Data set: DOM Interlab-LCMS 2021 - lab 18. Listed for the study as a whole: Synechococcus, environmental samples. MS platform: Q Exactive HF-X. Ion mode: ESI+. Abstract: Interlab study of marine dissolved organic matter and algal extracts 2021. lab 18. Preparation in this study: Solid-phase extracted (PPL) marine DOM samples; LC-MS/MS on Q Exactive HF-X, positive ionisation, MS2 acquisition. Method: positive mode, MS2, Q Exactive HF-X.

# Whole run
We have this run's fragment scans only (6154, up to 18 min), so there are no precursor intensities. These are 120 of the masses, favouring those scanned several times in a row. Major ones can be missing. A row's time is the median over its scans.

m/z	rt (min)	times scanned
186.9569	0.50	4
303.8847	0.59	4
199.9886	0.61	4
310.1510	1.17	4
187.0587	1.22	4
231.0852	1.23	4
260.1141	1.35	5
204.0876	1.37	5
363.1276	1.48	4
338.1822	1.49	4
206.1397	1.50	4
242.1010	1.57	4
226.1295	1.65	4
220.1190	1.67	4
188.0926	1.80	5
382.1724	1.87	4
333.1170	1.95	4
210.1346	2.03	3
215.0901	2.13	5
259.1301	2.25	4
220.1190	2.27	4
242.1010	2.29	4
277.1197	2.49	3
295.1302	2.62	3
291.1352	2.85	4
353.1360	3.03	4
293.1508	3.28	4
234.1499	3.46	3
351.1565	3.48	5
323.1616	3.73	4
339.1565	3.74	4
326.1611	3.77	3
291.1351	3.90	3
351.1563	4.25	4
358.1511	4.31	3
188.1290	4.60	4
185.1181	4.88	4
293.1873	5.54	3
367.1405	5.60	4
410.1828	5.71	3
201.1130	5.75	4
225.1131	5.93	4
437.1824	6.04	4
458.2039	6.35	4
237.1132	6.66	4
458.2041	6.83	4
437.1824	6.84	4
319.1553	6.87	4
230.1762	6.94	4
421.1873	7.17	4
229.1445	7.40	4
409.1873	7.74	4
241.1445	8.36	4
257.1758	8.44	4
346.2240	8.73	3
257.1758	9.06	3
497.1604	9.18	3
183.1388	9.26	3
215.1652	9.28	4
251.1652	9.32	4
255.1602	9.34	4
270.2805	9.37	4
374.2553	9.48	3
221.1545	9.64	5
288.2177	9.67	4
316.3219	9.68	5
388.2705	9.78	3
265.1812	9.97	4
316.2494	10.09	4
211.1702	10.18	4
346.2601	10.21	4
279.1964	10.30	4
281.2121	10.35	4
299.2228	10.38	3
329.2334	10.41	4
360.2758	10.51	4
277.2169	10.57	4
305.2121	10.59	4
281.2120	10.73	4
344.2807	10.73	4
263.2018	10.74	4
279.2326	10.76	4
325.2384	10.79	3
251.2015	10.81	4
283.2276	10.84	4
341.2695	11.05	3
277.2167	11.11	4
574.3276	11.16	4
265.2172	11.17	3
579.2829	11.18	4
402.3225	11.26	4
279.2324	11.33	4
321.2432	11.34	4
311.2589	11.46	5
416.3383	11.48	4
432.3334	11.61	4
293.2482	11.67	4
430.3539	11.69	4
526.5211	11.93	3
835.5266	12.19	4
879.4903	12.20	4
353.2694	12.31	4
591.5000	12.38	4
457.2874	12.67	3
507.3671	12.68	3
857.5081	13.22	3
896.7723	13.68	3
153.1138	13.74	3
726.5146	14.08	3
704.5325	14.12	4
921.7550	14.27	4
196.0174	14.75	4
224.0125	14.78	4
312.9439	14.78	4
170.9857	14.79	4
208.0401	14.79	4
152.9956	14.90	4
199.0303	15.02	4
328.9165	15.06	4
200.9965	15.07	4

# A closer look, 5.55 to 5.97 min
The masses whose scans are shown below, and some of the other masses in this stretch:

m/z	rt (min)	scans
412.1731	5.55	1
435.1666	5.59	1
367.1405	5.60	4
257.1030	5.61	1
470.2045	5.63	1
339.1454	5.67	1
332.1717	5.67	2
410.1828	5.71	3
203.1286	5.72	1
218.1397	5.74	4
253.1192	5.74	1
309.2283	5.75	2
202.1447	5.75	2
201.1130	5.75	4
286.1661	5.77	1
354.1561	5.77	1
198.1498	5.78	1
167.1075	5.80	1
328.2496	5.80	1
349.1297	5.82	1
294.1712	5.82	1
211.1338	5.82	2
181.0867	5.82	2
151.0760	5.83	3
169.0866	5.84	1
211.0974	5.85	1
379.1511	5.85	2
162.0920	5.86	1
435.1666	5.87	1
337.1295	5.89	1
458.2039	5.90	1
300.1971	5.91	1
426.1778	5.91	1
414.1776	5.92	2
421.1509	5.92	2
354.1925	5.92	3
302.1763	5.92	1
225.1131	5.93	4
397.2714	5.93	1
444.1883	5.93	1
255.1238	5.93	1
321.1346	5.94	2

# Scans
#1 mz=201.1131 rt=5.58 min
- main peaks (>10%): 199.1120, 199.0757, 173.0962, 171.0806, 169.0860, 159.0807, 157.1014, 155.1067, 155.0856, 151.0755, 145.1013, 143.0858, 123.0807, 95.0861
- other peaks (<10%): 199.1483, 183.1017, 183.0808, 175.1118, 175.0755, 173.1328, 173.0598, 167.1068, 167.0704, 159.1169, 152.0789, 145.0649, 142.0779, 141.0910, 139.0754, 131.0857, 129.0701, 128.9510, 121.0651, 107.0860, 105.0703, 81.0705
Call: C10H17O4+; most likely C10H16O4 as [M+H]+. No structure assigned. A better scan would help confirm this.
Fragment ions:
- 81.0705 C6H9+
- 95.0861 C7H11+
- 105.0703 C8H9+
- 107.0860 C8H11+ (loss of C2H6O4)
- 121.0651 C8H9O+
- 123.0807 C8H11O+ (loss of C2H6O3)
- 129.0701 C10H9+
- 139.0754 C8H11O2+ (loss of C2H6O2)
- 141.0910 C8H13O2+ (loss of C2H4O2)
- 151.0755 C9H11O2+
- 155.1067 C9H15O2+ (loss of CH2O2)
- 167.0704 C9H11O3+
- 169.0860 C9H13O3+ (loss of CH4O)
- 183.1017 C10H15O3+ (loss of H2O)

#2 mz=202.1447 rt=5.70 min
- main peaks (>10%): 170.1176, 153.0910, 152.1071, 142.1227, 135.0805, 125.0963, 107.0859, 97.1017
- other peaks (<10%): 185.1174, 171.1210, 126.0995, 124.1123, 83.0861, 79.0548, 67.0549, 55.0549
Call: C10H20NO3+; most likely C10H19NO3 as [M+H]+. No structure assigned. Likely class: Fatty Acyls.
Fragment ions:
- 83.0861 C6H11+
- 97.1017 C7H13+
- 107.0859 C8H11+
- 124.1123 C8H14N+ (loss of C2H6O3)
- 125.0963 C8H13O+ (loss of C2H7NO2)
- 135.0805 C9H11O+
- 142.1227 C8H16NO+ (loss of C2H4O2)
- 152.1071 C9H14NO+
- 153.0910 C9H13O2+
- 170.1176 C9H16NO2+ (loss of CH4O)
- 185.1174 C10H17O3+ (loss of NH3)
Candidates for C10H19NO3 [M+H]+, with the chance of each:
- methyl 9-amino-9-oxononanoate, COC(=O)CCCCCCCC(N)=O, p=42%
- 10-amino-10-oxodecanoic acid, NC(=O)CCCCCCCCC(=O)O, p=3%
- 8-amino-3,6-dimethyl-8-oxooctanoic acid, CC(CCC(C)CC(=O)O)CC(N)=O, p=3%
- something else, p=52%

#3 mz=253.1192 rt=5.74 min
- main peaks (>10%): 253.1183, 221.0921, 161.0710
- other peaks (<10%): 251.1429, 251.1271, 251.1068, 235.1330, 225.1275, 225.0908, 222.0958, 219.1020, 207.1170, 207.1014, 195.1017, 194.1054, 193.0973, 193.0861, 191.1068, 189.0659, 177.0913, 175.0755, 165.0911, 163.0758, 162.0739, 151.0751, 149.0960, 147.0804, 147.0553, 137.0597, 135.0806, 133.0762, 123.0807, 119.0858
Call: Ion formula C12H17N2O4+; adduct and structure open.
Fragment ions:
- 147.0553 C8H7N2O+
- 149.0960 C10H13O+
- 151.0751 C9H11O2+
- 161.0710 C9H9N2O+ (loss of C3H8O3)
- 175.0755 C11H11O2+ (loss of CH6N2O2)
- 177.0913 C11H13O2+ (loss of CH4N2O2)
- 189.0659 C10H9N2O2+
- 193.0861 C11H13O3+ (loss of CH4N2O)
- 193.0973 C10H13N2O2+ (loss of C2H4O2)
- 194.1054 C10H14N2O2+•
- 221.0921 C11H13N2O3+ (loss of CH4O)
- 253.1183 precursor

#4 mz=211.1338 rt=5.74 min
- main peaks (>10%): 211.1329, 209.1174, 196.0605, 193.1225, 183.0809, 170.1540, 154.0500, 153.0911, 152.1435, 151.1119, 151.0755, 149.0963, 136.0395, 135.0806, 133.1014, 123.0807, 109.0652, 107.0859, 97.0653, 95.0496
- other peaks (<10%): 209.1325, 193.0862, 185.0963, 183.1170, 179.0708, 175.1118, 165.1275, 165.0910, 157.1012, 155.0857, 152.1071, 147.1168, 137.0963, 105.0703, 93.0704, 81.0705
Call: C12H19O3+; most likely C12H18O3 as [M+H]+. No structure assigned.

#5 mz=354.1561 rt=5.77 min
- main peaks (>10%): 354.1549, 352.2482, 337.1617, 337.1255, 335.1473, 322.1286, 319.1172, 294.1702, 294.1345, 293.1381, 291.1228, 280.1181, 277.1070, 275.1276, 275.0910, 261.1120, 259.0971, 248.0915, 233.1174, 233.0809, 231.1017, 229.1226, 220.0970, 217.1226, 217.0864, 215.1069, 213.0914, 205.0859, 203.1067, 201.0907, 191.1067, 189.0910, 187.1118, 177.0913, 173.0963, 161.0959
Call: Ion formula probably C17H24NO7+.
Fragment ions:
- 161.0959 C11H13O+
- 173.0963 C12H13O+
- 177.0913 C11H13O2+
- 187.1118 C13H15O+
- 189.0910 C12H13O2+
- 191.1067 C12H15O2+
- 201.0907 C13H13O2+
- 203.1067 C13H15O2+
- 205.0859 C12H13O3+
- 213.0914 C14H13O2+
- 215.1069 C14H15O2+
- 217.0864 C13H13O3+
- 217.1226 C14H17O2+
- 220.0970 C12H14NO3+
- 229.1226 C15H17O2+
- 231.1017 C14H15O3+
- 233.0809 C13H13O4+
- 233.1174 C14H17O3+
- 248.0915 C13H14NO4+
- 259.0971 C15H15O4+
- 261.1120 C15H17O4+ (loss of C2H7NO3)
- 275.0910 C15H15O5+
- 275.1276 C16H19O4+ (loss of CH5NO3)
- 277.1070 C15H17O5+ (loss of C2H7NO2)
- 280.1181 C14H18NO5+ (loss of C3H6O2)
- 291.1228 C16H19O5+ (loss of CH5NO2)
- 293.1381 C16H21O5+ (loss of CH3NO2)
- 294.1345 C15H20NO5+ (loss of C2H4O2)
- 319.1172 C17H19O6+ (loss of H2O + NH3)
- 322.1286 C16H20NO6+ (loss of CH4O)
- 354.1549 precursor

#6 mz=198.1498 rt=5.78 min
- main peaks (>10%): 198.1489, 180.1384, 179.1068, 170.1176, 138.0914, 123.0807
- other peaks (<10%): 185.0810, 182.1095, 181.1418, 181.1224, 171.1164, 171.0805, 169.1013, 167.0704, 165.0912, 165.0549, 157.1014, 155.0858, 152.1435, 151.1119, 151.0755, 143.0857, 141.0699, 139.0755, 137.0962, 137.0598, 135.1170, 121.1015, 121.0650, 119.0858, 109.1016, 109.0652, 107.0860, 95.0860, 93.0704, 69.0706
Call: Ion formula C11H20NO2+; adduct and structure open.
Fragment ions:
- 69.0706 C5H9+
- 93.0704 C7H9+
- 95.0860 C7H11+
- 107.0860 C8H11+ (loss of C3H9NO2)
- 109.0652 C7H9O+ (loss of C4H11NO)
- 109.1016 C8H13+ (loss of C3H7NO2)
- 119.0858 C9H11+
- 121.0650 C8H9O+
- 123.0807 C8H11O+ (loss of C3H9NO)
- 135.1170 C10H15+ (loss of CH5NO2)
- 137.0962 C9H13O+ (loss of C2H7NO)
- 139.0755 C8H11O2+ (loss of C3H9N)
- 151.1119 C10H15O+ (loss of CH5NO)
- 152.1435 C10H18N+ (loss of CH2O2)
- 170.1176 C9H16NO2+ (loss of C2H4)
- 180.1384 C11H18NO+ (loss of H2O)
- 181.1224 C11H17O2+ (loss of NH3)
- 198.1489 precursor

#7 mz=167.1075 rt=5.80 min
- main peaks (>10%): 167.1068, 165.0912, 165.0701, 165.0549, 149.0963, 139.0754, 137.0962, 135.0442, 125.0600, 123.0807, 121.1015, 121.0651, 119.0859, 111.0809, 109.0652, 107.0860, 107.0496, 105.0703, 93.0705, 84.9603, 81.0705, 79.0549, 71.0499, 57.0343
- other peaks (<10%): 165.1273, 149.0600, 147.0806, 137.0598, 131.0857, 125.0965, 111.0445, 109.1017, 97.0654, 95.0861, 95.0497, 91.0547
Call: Ion formula C10H15O2+; adduct and structure open.
Fragment ions:
- 57.0343 C3H5O+
- 71.0499 C4H7O+ (loss of C6H8O)
- 79.0549 C6H7+ (loss of C4H8O2)
- 81.0705 C6H9+ (loss of C4H6O2)
- 91.0547 C7H7+ (loss of C3H8O2)
- 93.0705 C7H9+ (loss of C3H6O2)
- 95.0497 C6H7O+ (loss of C4H8O)
- 95.0861 C7H11+ (loss of C3H4O2)
- 97.0654 C6H9O+ (loss of C4H6O)
- 105.0703 C8H9+ (loss of C2H6O2)
- 107.0496 C7H7O+ (loss of C3H8O)
- 107.0860 C8H11+ (loss of C2H4O2)
- 109.0652 C7H9O+ (loss of C3H6O)
- 109.1017 C8H13+ (loss of C2H2O2)
- 111.0445 C6H7O2+ (loss of C4H8)
- 111.0809 C7H11O+ (loss of C3H4O)
- 119.0859 C9H11+ (loss of CH4O2)
- 121.0651 C8H9O+ (loss of C2H6O)
- 123.0807 C8H11O+ (loss of C2H4O)
- 125.0600 C7H9O2+ (loss of C3H6)
- 125.0965 C8H13O+ (loss of C2H2O)
- 131.0857 C10H11+ (loss of 2 H2O)
- 137.0598 C8H9O2+ (loss of C2H6)
- 137.0962 C9H13O+ (loss of CH2O)
- 139.0754 C8H11O2+ (loss of C2H4)
- 149.0963 C10H13O+ (loss of H2O)
- 167.1068 precursor

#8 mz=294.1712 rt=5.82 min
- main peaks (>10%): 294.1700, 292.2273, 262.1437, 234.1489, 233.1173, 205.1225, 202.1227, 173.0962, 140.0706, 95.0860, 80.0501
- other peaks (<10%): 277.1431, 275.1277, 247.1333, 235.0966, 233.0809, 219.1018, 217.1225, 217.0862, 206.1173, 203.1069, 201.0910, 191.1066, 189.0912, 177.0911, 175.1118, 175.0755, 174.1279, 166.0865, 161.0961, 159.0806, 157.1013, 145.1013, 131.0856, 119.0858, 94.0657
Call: Ion formula C16H24NO4+; adduct and structure open.
Fragment ions:
- 80.0501 C5H6N+
- 94.0657 C6H8N+
- 95.0860 C7H11+
- 119.0858 C9H11+
- 131.0856 C10H11+
- 140.0706 C7H10NO2+
- 145.1013 C11H13+
- 157.1013 C12H13+
- 159.0806 C11H11O+
- 161.0961 C11H13O+
- 166.0865 C9H12NO2+
- 173.0962 C12H13O+
- 174.1279 C12H16N+
- 175.0755 C11H11O2+
- 175.1118 C12H15O+
- 177.0911 C11H13O2+
- 189.0912 C12H13O2+
- 191.1066 C12H15O2+
- 201.0910 C13H13O2+
- 202.1227 C13H16NO+ (loss of C3H8O3)
- 203.1069 C13H15O2+ (loss of C3H9NO2)
- 205.1225 C13H17O2+ (loss of C3H7NO2)
- 206.1173 C12H16NO2+ (loss of C4H8O2)
- 217.0862 C13H13O3+
- 217.1225 C14H17O2+ (loss of C2H7NO2)
- 219.1018 C13H15O3+ (loss of C3H9NO)
- 233.1173 C14H17O3+ (loss of C2H7NO)
- 234.1489 C14H20NO2+ (loss of C2H4O2)
- 235.0966 C13H15O4+ (loss of C3H9N)
- 247.1333 C15H19O3+ (loss of CH5NO)
- 262.1437 C15H20NO3+ (loss of CH4O)
- 277.1431 C16H21O4+ (loss of NH3)
- 294.1700 precursor

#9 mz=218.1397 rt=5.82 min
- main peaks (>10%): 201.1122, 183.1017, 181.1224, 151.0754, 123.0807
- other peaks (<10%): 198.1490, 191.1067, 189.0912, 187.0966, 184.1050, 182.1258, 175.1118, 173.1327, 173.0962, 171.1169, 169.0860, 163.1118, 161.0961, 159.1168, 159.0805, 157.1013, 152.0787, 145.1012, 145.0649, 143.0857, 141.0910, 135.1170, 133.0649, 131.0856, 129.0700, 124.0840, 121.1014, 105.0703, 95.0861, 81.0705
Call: C10H20NO4+; most likely C10H16O4 as [M+NH4]+. No structure assigned.
Fragment ions:
- 81.0705 C6H9+
- 105.0703 C8H9+
- 123.0807 C8H11O+
- 133.0649 C9H9O+
- 141.0910 C8H13O2+ (loss of C2H7NO2)
- 151.0754 C9H11O2+
- 169.0860 C9H13O3+
- 183.1017 C10H15O3+ (loss of H2O + NH3)
- 187.0966 C9H15O4+ (loss of CH5N)
- 201.1122 C10H17O4+ (loss of NH3)
Candidates for C10H16O4 [M+NH4]+, with the chance of each:
- methyl 5-(5-oxooxolan-2-yl)pentanoate, COC(=O)CCCCC1CCC(=O)O1, p=10%
- something else, p=90%

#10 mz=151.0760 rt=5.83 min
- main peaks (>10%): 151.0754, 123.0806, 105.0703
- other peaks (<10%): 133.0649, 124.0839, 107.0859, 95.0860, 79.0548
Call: Ion formula C9H11O2+; adduct and structure open.
Fragment ions:
- 79.0548 C6H7+ (loss of C3H4O2)
- 95.0860 C7H11+ (loss of C2O2)
- 105.0703 C8H9+ (loss of CH2O2)
- 123.0806 C8H11O+ (loss of CO)
- 133.0649 C9H9O+ (loss of H2O)
- 151.0754 precursor

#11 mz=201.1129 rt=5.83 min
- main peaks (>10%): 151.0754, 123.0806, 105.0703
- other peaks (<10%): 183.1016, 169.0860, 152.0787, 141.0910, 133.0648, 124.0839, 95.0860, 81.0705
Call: Ion formula C10H17O4+; adduct and structure open.
Fragment ions:
- 81.0705 C6H9+
- 95.0860 C7H11+
- 105.0703 C8H9+
- 123.0806 C8H11O+ (loss of C2H6O3)
- 133.0648 C9H9O+
- 141.0910 C8H13O2+ (loss of C2H4O2)
- 151.0754 C9H11O2+
- 183.1016 C10H15O3+ (loss of H2O)

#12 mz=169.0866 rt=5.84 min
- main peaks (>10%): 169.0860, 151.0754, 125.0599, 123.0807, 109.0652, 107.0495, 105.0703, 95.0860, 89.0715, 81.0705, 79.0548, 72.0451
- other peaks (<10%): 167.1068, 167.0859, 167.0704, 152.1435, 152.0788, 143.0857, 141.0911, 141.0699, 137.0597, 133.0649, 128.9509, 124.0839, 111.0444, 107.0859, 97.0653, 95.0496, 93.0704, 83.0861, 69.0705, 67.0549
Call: Ion formula C9H13O3+; adduct and structure open.
Fragment ions:
- 79.0548 C6H7+ (loss of C3H6O3)
- 81.0705 C6H9+ (loss of C3H4O3)
- 83.0861 C6H11+ (loss of C3H2O3)
- 93.0704 C7H9+ (loss of C2H4O3)
- 95.0860 C7H11+ (loss of C2H2O3)
- 97.0653 C6H9O+ (loss of C3H4O2)
- 105.0703 C8H9+ (loss of CH2O2 + H2O)
- 107.0495 C7H7O+ (loss of C2H6O2)
- 107.0859 C8H11+ (loss of CH2O3)
- 109.0652 C7H9O+ (loss of C2H4O2)
- 123.0807 C8H11O+ (loss of CH2O2)
- 125.0599 C7H9O2+ (loss of C2H4O)
- 133.0649 C9H9O+ (loss of 2 H2O)
- 137.0597 C8H9O2+ (loss of CH4O)
- 151.0754 C9H11O2+ (loss of H2O)
- 169.0860 precursor

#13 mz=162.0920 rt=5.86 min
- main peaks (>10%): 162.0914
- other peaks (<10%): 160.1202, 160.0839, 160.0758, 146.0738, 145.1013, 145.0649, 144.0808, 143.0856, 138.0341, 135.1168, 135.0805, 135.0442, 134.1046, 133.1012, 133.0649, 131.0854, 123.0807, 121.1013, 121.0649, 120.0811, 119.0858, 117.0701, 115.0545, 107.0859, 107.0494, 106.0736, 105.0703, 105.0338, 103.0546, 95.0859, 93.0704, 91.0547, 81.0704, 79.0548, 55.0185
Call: Ion formula C10H12NO+; adduct and structure open.
Fragment ions:
- 55.0185 C3H3O+
- 79.0548 C6H7+ (loss of C4H5NO)
- 81.0704 C6H9+ (loss of C4H3NO)
- 91.0547 C7H7+ (loss of C3H5NO)
- 93.0704 C7H9+ (loss of C3H3NO)
- 95.0859 C7H11+ (loss of C3HNO)
- 103.0546 C8H7+ (loss of C2H5NO)
- 105.0338 C7H5O+ (loss of C3H7N)
- 105.0703 C8H9+ (loss of C2H3NO)
- 107.0494 C7H7O+ (loss of C3H5N)
- 107.0859 C8H11+ (loss of C2HNO)
- 115.0545 C9H7+ (loss of CH5NO)
- 117.0701 C9H9+ (loss of CH3NO)
- 119.0858 C9H11+ (loss of HNCO)
- 120.0811 C8H10N+ (loss of C2H2O)
- 121.0649 C8H9O+ (loss of C2H3N)
- 123.0807 C8H11O+ (loss of C2HN)
- 133.0649 C9H9O+ (loss of CH3N)
- 135.0805 C9H11O+ (loss of HCN)
- 144.0808 C10H10N+ (loss of H2O)
- 145.0649 C10H9O+ (loss of NH3)
- 162.0914 precursor

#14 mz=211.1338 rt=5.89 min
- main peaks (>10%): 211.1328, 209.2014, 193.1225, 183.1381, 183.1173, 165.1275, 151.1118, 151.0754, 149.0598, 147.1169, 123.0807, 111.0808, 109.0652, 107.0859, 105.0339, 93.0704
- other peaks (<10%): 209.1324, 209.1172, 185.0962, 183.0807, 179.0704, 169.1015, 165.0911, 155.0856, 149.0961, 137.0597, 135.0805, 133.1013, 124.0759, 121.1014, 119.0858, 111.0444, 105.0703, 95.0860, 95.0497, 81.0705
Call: Ion formula C12H19O3+; adduct and structure open.
Fragment ions:
- 81.0705 C6H9+
- 93.0704 C7H9+
- 95.0497 C6H7O+
- 95.0860 C7H11+
- 105.0339 C7H5O+
- 105.0703 C8H9+
- 107.0859 C8H11+
- 109.0652 C7H9O+
- 111.0444 C6H7O2+
- 111.0808 C7H11O+
- 119.0858 C9H11+ (loss of C3H8O3)
- 123.0807 C8H11O+ (loss of C4H8O2)
- 133.1013 C10H13+ (loss of C2H6O3)
- 135.0805 C9H11O+ (loss of C3H8O2)
- 137.0597 C8H9O2+ (loss of C4H10O)
- 147.1169 C11H15+ (loss of CH2O2 + H2O)
- 149.0598 C9H9O2+
- 149.0961 C10H13O+ (loss of C2H6O2)
- 151.0754 C9H11O2+ (loss of C3H8O)
- 151.1118 C10H15O+ (loss of C2H4O2)
- 165.0911 C10H13O2+ (loss of C2H6O)
- 165.1275 C11H17O+ (loss of CH2O2)
- 183.1381 C11H19O2+ (loss of CO)
- 193.1225 C12H17O2+ (loss of H2O)
- 211.1328 precursor

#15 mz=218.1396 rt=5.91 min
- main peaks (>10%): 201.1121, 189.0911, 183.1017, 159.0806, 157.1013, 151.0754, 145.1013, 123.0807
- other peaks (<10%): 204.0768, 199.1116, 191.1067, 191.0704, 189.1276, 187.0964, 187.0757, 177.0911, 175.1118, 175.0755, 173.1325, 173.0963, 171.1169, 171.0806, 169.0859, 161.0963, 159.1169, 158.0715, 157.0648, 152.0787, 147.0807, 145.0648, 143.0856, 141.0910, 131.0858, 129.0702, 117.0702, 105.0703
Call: C10H20NO4+; most likely C10H16O4 as [M+NH4]+. No structure assigned.
Fragment ions:
- 105.0703 C8H9+
- 117.0702 C9H9+
- 123.0807 C8H11O+
- 129.0702 C10H9+
- 141.0910 C8H13O2+ (loss of C2H7NO2)
- 147.0807 C10H11O+
- 151.0754 C9H11O2+
- 169.0859 C9H13O3+
- 183.1017 C10H15O3+ (loss of H2O + NH3)
- 187.0964 C9H15O4+ (loss of CH5N)
- 201.1121 C10H17O4+ (loss of NH3)
Candidates for C10H16O4 [M+NH4]+, with the chance of each:
- methyl 5-(5-oxooxolan-2-yl)pentanoate, COC(=O)CCCCC1CCC(=O)O1, p=10%
- something else, p=90%

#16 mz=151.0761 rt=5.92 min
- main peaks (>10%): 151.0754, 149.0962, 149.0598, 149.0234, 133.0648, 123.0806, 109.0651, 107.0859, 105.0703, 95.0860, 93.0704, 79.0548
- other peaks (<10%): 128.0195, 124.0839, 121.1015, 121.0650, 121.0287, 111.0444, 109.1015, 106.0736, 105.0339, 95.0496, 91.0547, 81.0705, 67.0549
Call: Ion formula C9H11O2+; adduct and structure open.
Fragment ions:
- 67.0549 C5H7+ (loss of C4H4O2)
- 79.0548 C6H7+ (loss of C3H4O2)
- 81.0705 C6H9+ (loss of C3H2O2)
- 91.0547 C7H7+ (loss of C2H4O2)
- 93.0704 C7H9+ (loss of C2H2O2)
- 95.0496 C6H7O+ (loss of C3H4O)
- 95.0860 C7H11+ (loss of C2O2)
- 105.0339 C7H5O+ (loss of C2H6O)
- 105.0703 C8H9+ (loss of CH2O2)
- 107.0859 C8H11+ (loss of CO2)
- 109.0651 C7H9O+ (loss of C2H2O)
- 111.0444 C6H7O2+ (loss of C3H4)
- 121.0650 C8H9O+ (loss of CH2O)
- 123.0806 C8H11O+ (loss of CO)
- 133.0648 C9H9O+ (loss of H2O)
- 151.0754 precursor

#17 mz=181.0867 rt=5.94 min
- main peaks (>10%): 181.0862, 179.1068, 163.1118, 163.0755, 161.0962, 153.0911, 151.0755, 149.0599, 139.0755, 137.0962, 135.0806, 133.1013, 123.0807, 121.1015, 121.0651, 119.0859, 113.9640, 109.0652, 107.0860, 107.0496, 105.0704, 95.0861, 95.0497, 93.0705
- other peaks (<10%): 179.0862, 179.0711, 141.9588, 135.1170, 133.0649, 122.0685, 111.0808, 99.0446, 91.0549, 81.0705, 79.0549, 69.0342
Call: Ion formula C10H13O3+; adduct and structure open.
Fragment ions:
- 69.0342 C4H5O+
- 79.0549 C6H7+
- 81.0705 C6H9+
- 91.0549 C7H7+ (loss of C3H6O3)
- 93.0705 C7H9+ (loss of C3H4O3)
- 95.0497 C6H7O+ (loss of C4H6O2)
- 95.0861 C7H11+ (loss of C3H2O3)
- 99.0446 C5H7O2+ (loss of C5H6O)
- 105.0704 C8H9+ (loss of C2H4O3)
- 107.0496 C7H7O+ (loss of C3H6O2)
- 107.0860 C8H11+ (loss of C2H2O3)
- 109.0652 C7H9O+ (loss of C3H4O2)
- 111.0808 C7H11O+ (loss of C3H2O2)
- 119.0859 C9H11+ (loss of CH2O3)
- 121.0651 C8H9O+ (loss of C2H4O2)
- 123.0807 C8H11O+ (loss of C2H2O2)
- 133.0649 C9H9O+ (loss of CH4O2)
- 135.0806 C9H11O+ (loss of CH2O2)
- 137.0962 C9H13O+ (loss of CO2)
- 139.0755 C8H11O2+ (loss of C2H2O)
- 149.0599 C9H9O2+ (loss of CH4O)
- 151.0755 C9H11O2+ (loss of CH2O)
- 153.0911 C9H13O2+ (loss of CO)
- 163.0755 C10H11O2+ (loss of H2O)
- 181.0862 precursor

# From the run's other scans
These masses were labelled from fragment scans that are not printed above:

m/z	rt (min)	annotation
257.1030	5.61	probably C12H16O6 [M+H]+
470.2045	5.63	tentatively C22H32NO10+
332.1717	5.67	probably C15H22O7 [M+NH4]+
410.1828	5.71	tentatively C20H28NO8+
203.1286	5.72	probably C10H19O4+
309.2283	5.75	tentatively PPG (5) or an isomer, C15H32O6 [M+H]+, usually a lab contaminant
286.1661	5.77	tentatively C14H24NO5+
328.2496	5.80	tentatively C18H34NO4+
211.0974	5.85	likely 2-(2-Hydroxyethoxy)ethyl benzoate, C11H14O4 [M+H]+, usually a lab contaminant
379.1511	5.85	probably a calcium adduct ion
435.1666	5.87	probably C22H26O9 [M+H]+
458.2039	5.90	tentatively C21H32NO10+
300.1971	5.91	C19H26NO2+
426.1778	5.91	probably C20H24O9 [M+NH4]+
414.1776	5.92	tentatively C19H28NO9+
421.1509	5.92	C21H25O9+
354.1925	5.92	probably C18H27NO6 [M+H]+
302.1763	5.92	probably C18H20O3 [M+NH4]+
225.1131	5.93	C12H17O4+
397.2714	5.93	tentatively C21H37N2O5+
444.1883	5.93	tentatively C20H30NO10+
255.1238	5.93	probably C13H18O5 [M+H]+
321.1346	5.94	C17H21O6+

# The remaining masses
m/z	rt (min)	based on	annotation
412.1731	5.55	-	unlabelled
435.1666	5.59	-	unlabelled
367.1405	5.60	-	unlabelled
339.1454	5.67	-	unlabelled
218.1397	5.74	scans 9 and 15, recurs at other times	probably C10H16O4 [M+NH4]+ (perhaps background, or a peak's tail)
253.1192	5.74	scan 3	C12H17N2O4+
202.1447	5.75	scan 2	probably C10H19NO3 [M+H]+
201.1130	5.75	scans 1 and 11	probably C10H16O4 [M+H]+
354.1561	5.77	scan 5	tentatively C17H24NO7+
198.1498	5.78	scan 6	C11H20NO2+
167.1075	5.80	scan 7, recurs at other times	C10H15O2+ (perhaps background, or a peak's tail)
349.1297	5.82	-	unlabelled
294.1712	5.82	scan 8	C16H24NO4+
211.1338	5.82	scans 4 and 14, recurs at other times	probably C12H18O3 [M+H]+ (perhaps background, or a peak's tail)
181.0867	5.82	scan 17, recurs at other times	C10H13O3+ (perhaps background, or a peak's tail)
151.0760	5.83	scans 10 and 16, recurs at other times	C9H11O2+ (perhaps background, or a peak's tail)
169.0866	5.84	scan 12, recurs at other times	C9H13O3+ (perhaps background, or a peak's tail)
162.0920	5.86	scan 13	C10H12NO+
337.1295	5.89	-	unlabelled